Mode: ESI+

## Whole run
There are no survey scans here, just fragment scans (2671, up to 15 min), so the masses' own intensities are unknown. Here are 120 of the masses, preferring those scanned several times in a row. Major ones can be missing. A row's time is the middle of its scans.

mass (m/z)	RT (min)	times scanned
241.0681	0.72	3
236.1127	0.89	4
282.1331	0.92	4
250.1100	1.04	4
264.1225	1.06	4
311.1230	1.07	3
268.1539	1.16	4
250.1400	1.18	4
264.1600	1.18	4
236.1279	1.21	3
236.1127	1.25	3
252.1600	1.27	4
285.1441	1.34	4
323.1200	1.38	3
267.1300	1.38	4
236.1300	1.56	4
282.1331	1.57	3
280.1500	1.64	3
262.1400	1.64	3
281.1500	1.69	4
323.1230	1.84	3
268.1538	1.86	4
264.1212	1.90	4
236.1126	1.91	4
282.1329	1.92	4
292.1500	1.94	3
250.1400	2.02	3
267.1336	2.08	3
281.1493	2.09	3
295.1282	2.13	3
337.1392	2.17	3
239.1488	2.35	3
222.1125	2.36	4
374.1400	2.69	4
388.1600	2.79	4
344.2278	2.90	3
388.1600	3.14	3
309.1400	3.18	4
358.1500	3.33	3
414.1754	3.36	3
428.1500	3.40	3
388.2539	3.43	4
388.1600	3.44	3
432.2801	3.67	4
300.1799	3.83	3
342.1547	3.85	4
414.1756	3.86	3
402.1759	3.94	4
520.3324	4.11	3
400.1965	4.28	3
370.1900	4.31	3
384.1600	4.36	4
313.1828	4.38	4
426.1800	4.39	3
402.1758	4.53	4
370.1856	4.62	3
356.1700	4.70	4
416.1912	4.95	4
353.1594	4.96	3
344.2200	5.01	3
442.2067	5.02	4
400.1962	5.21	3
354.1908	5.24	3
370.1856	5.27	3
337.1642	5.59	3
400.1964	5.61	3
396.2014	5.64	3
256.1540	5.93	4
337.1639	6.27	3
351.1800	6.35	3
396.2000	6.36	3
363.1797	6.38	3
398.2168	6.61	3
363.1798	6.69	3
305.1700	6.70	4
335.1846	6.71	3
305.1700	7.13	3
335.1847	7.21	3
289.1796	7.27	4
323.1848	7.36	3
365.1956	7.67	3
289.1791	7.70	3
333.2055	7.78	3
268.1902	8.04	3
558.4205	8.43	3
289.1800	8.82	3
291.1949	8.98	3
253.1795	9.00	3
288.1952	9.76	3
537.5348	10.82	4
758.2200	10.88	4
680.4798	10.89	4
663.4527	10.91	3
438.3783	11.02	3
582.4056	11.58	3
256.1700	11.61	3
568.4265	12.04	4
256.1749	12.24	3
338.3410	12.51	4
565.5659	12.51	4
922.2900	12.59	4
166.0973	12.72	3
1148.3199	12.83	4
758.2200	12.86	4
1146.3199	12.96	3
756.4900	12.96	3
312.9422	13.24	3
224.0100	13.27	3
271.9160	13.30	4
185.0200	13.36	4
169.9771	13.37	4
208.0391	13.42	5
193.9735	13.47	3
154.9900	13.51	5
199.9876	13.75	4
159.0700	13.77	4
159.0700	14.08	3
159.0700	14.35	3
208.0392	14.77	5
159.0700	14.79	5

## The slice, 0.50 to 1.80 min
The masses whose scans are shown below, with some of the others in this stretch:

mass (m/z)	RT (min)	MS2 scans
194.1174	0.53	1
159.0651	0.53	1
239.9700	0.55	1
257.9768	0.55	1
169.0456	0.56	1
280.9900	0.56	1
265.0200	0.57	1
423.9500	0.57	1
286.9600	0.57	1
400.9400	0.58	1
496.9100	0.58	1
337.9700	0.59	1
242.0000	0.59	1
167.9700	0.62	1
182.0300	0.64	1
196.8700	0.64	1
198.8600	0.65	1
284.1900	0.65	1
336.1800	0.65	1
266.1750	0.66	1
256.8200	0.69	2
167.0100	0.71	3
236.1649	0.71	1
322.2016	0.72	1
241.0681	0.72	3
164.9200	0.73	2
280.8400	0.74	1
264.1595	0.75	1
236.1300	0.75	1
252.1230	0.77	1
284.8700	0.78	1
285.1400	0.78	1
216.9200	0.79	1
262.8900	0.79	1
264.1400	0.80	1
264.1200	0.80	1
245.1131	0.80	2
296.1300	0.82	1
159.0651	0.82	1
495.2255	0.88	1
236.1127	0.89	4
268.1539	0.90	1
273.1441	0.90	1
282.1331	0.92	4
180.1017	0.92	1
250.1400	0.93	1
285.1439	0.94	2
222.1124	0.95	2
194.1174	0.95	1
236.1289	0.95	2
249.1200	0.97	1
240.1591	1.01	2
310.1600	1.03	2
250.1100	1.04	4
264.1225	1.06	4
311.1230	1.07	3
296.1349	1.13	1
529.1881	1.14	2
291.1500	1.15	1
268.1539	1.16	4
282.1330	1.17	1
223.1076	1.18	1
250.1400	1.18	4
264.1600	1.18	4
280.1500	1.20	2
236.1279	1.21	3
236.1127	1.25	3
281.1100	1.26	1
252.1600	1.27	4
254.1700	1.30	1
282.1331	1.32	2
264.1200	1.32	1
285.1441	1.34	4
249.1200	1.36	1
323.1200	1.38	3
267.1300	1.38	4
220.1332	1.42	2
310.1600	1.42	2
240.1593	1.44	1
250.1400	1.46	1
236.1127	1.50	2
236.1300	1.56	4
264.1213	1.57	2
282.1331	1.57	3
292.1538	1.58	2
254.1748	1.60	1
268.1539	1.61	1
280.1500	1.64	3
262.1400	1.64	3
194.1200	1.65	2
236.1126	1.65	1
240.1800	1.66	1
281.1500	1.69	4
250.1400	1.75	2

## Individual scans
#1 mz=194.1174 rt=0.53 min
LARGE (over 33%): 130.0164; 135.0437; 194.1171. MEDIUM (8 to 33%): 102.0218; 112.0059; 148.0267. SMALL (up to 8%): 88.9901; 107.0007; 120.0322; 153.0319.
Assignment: Tentative composition C11H16NO2+.

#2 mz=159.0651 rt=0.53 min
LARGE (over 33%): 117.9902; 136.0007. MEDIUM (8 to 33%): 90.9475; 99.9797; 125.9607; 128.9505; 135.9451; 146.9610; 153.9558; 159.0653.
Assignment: Ion C7H11O4+, likely [M+H]+ of C7H10O4; structure open. Some main peaks are unassigned, so the spectrum may be mixed.

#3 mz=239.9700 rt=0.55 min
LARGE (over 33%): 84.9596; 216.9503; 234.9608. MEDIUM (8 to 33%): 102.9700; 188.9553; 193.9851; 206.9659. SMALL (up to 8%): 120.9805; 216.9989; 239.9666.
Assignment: Reads as inorganic or metal-containing ion.

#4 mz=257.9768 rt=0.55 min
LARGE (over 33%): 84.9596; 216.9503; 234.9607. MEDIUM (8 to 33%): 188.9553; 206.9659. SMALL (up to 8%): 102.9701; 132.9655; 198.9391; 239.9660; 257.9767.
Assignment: Reads as inorganic or metal-containing ion.

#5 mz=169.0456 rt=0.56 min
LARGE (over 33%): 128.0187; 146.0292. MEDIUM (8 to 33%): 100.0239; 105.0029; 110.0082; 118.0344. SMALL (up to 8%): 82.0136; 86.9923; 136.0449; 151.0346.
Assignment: Reads as magnesium adduct ion (MgC5H9N2O3+).

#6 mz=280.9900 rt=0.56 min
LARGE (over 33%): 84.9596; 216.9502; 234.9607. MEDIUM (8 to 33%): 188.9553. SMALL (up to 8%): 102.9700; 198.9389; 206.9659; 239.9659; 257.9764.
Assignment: Reads as inorganic or metal-containing ion.

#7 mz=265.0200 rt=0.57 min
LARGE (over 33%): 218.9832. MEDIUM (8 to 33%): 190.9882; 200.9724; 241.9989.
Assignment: Reads as inorganic or metal-containing ion.

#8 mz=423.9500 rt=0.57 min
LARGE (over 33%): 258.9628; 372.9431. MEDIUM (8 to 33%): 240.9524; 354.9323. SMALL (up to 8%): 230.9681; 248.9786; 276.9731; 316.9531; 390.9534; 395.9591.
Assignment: Reads as inorganic or metal-containing ion.

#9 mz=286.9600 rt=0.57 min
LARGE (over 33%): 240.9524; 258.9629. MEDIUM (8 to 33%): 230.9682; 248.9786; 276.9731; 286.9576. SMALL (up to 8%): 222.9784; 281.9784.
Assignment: Reads as inorganic or metal-containing ion.

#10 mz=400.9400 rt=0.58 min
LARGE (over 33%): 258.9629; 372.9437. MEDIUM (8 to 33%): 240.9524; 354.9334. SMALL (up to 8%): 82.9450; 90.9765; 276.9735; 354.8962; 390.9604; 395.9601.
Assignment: Reads as inorganic or metal-containing ion.

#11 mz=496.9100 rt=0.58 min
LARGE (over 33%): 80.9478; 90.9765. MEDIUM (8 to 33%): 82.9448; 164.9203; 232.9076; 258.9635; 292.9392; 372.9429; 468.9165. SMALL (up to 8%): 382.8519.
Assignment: Reads as inorganic or metal-containing ion.

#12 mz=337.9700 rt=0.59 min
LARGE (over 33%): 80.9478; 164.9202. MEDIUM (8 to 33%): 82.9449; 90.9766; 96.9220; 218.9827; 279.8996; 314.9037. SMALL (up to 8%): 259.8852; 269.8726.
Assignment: Reads as inorganic or metal-containing ion.

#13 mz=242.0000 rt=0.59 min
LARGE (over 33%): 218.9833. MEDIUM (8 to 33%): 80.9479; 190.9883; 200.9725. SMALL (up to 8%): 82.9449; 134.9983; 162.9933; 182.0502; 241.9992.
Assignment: Reads as inorganic or metal-containing ion.

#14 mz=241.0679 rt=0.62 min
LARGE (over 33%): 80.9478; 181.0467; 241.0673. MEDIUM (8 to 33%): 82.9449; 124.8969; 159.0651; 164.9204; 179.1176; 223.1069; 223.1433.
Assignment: Composition C9H14NaO6+; not identified further. This scan alone may not settle the call.

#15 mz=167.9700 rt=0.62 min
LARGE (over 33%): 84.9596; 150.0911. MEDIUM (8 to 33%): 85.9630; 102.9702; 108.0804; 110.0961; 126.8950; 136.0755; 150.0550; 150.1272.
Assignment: Unknown.

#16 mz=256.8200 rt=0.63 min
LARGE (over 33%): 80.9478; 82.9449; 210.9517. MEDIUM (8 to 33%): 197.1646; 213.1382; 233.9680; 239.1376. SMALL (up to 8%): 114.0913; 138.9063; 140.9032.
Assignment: Reads as inorganic or metal-containing ion. This scan alone may not settle the call.

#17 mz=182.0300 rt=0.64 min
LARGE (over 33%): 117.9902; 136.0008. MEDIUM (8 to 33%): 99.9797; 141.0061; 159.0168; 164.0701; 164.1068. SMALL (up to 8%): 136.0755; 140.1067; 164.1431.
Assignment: No confident match or formula.

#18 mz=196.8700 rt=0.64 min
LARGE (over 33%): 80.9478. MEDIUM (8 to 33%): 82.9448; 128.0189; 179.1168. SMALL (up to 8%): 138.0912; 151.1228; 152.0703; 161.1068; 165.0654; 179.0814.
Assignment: No annotation.

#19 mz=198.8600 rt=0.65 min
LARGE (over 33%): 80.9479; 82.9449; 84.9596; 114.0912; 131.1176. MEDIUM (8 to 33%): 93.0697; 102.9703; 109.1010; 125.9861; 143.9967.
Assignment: Reads as inorganic or metal-containing ion. This scan alone may not settle the call.

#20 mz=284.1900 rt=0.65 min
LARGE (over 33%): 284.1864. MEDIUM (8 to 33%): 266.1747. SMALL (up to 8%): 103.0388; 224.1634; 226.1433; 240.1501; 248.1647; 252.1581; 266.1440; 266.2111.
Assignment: Unknown.

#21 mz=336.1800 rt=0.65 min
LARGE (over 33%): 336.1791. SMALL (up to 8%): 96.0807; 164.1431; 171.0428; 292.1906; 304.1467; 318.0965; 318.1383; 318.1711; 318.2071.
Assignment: Tentative composition C18H26NO5+.

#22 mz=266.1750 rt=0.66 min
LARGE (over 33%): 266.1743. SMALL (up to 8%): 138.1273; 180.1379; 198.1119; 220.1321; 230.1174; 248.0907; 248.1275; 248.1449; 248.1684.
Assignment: Composition C15H24NO3+; not identified further. This scan alone may not settle the call.

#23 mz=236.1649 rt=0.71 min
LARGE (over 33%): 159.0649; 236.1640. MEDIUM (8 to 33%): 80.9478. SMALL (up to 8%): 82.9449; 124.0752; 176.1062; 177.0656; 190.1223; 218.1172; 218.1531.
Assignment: Tentative composition C14H22NO2+. This scan alone may not settle the call.

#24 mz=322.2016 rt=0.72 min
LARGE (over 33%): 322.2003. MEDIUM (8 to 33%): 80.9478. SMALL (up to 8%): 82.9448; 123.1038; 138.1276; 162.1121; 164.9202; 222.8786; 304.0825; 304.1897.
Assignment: Tentative composition C18H28NO4+. This scan alone may not settle the call.

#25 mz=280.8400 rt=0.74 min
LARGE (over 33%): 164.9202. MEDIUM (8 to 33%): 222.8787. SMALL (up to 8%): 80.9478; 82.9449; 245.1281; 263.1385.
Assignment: Reads as inorganic or metal-containing ion.

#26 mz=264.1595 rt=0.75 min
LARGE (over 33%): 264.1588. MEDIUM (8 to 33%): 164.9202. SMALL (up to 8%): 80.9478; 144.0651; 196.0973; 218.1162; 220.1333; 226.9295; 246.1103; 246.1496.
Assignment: Tentative composition C15H22NO3+. This scan alone may not settle the call.

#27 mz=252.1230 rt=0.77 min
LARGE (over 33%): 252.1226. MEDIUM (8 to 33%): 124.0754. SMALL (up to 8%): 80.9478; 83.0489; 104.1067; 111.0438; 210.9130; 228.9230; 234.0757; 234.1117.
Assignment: Tentative composition C13H18NO4+.
Fragment ions:
83.0489 C5H7O+
104.1067 C5H14NO+
111.0438 C6H7O2+
124.0754 C7H10NO+
234.1117 C13H16NO3+
252.1226 C13H18NO4+ (precursor)

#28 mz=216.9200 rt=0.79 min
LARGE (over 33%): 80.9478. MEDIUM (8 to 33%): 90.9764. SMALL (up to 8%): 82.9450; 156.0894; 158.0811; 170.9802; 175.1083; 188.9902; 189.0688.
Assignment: Reads as inorganic or metal-containing ion. This scan alone may not settle the call.

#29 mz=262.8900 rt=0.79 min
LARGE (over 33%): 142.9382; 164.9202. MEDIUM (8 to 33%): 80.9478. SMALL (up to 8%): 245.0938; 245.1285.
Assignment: Reads as inorganic or metal-containing ion. This scan alone may not settle the call.

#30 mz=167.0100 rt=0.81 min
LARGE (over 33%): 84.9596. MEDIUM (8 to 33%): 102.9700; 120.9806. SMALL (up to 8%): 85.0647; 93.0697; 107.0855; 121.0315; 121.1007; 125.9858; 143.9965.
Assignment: Reads as calcium adduct ion (CaC3H8N2O2Na+).

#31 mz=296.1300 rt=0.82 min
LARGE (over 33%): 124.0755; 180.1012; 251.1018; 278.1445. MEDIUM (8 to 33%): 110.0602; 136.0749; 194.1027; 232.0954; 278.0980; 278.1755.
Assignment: Fragments with one fitting formula: 124.0755 C7H10NO+, 110.0602 C6H8NO+.

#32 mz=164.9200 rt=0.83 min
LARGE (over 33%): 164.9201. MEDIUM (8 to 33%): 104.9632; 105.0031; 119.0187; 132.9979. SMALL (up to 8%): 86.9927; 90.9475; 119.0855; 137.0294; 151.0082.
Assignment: Unassigned.

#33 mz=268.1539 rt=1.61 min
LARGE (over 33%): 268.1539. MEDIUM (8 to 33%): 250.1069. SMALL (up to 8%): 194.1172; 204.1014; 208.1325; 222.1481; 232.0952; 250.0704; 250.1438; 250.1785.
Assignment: Composition C14H22NO4+; not identified further.
Fragment ions:
194.1172 C11H16NO2+
204.1014 C12H14NO2+
208.1325 C12H18NO2+
222.1481 C13H20NO2+
250.1438 C14H20NO3+
268.1539 C14H22NO4+ (precursor)

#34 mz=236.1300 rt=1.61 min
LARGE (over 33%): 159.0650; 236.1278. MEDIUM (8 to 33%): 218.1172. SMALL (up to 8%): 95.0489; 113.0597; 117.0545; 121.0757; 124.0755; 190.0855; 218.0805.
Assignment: Ion C13H18NO3+, likely [M+H]+ of C13H17NO3; structure open.

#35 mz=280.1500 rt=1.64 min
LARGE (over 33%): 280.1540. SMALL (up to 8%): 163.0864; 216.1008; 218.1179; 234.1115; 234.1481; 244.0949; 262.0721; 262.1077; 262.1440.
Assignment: No confident match or formula.

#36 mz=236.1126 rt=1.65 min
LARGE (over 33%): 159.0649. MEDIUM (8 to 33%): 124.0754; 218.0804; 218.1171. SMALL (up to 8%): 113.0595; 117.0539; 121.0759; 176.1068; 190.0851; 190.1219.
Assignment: [M+NH4]+ of C9H14O6, probably triacetin, CC(=O)OCC(COC(C)=O)OC(C)=O.
Candidates for C9H14O6 [M+NH4]+, with the chance of each:
triacetin, CC(=O)OCC(COC(C)=O)OC(C)=O 0.80
1,1-diacetyloxypropan-2-yl acetate, CC(=O)OC(C)C(OC(C)=O)OC(C)=O 0.04
other 0.16
Fragment ions:
159.0649 C7H11O4+

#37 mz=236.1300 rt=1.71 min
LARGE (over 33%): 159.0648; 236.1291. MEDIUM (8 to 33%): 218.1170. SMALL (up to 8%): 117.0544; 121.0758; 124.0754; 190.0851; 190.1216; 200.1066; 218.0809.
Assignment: Ion C13H18NO3+, likely [M+H]+ of C13H17NO3; structure open.

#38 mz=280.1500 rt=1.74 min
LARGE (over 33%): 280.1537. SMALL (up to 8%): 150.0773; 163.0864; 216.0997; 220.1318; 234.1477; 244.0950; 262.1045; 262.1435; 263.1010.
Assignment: Fragments with one fitting formula: 150.0773 C6H8N5+.

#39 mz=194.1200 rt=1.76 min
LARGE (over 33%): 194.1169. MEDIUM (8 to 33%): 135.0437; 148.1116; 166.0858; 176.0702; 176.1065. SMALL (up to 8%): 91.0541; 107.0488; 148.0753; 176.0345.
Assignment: Ion C11H16NO2+, likely [M+H]+ of C11H15NO2; structure open.
Fragment ions:
91.0541 C7H7+
107.0488 C7H7O+
135.0437 C8H7O2+
148.0753 C9H10NO+
148.1116 C10H14N+
166.0858 C9H12NO2+
176.1065 C11H14NO+
194.1169 C11H16NO2+ (precursor)

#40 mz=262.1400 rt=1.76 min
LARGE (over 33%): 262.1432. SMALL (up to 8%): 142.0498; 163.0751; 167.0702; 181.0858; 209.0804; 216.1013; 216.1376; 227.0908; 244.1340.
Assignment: Fragments with one fitting formula: 167.0702 C9H11O3+, 142.0498 C6H8NO3+.

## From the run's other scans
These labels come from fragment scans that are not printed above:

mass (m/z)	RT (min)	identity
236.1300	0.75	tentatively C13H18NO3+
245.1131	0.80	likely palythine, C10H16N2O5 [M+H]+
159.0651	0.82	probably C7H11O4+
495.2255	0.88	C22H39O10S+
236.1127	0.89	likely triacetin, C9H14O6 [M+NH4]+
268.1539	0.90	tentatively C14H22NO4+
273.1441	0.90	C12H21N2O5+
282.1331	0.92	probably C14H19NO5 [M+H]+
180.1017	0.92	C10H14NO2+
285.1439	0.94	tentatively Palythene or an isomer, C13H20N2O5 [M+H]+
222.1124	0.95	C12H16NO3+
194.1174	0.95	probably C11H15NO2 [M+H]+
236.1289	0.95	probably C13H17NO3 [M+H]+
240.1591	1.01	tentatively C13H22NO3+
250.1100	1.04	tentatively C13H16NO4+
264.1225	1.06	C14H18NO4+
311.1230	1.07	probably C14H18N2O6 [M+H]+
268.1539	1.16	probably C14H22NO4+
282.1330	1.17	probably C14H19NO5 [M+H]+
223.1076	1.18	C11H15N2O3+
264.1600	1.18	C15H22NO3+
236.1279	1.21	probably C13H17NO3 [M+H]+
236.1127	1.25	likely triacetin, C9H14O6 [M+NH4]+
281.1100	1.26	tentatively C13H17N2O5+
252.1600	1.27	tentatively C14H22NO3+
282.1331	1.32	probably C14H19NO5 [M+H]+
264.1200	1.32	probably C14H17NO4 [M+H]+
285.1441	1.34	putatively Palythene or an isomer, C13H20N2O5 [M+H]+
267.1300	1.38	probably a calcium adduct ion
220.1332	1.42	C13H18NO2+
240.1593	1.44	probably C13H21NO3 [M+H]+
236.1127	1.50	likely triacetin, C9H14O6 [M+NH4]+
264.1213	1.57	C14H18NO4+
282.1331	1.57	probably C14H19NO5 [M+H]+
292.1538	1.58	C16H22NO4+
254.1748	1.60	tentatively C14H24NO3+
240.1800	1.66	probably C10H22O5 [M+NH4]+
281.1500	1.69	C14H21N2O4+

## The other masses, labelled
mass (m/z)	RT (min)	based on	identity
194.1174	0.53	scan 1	tentatively C11H16NO2+
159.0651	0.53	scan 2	probably C7H10O4 [M+H]+ (the spectrum may be mixed)
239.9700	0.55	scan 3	probably an inorganic or metal-containing ion
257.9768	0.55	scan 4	probably an inorganic or metal-containing ion
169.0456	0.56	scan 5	probably a magnesium adduct ion
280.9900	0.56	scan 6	probably an inorganic or metal-containing ion
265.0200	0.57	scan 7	probably an inorganic or metal-containing ion
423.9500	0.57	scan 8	probably an inorganic or metal-containing ion
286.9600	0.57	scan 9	probably an inorganic or metal-containing ion
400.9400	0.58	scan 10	probably an inorganic or metal-containing ion
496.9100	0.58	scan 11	probably an inorganic or metal-containing ion
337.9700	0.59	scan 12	probably an inorganic or metal-containing ion
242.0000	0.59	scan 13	probably an inorganic or metal-containing ion
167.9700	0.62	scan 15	unassigned
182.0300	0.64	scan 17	unassigned
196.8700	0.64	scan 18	unassigned
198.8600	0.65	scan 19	probably an inorganic or metal-containing ion
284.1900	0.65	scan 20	unassigned
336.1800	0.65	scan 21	tentatively C18H26NO5+
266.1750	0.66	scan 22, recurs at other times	probably C15H24NO3+ (perhaps background, or a peak's tail)
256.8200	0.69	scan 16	probably an inorganic or metal-containing ion
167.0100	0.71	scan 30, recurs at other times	probably a calcium adduct ion (perhaps background, or a peak's tail)
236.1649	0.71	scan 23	tentatively C14H22NO2+
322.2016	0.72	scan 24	tentatively C18H28NO4+
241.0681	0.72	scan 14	probably C9H14NaO6+
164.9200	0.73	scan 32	unassigned
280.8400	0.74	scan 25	probably an inorganic or metal-containing ion
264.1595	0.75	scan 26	tentatively C15H22NO3+
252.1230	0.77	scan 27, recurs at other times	tentatively C13H18NO4+ (perhaps background, or a peak's tail)
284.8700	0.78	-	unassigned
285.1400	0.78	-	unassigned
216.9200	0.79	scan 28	probably an inorganic or metal-containing ion
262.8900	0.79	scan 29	probably an inorganic or metal-containing ion
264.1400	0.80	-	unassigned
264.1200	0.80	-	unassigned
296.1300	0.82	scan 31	unassigned
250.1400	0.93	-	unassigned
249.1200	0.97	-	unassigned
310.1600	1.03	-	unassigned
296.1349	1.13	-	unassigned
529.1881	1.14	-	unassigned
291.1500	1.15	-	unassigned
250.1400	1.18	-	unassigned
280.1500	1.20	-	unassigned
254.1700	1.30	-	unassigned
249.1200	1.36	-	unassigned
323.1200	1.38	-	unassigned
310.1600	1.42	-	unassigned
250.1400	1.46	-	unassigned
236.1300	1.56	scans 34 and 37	probably C13H17NO3 [M+H]+
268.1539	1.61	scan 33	C14H22NO4+
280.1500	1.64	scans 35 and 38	unassigned
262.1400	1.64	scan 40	unassigned
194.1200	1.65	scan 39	probably C11H15NO2 [M+H]+
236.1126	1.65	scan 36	likely triacetin, C9H14O6 [M+NH4]+
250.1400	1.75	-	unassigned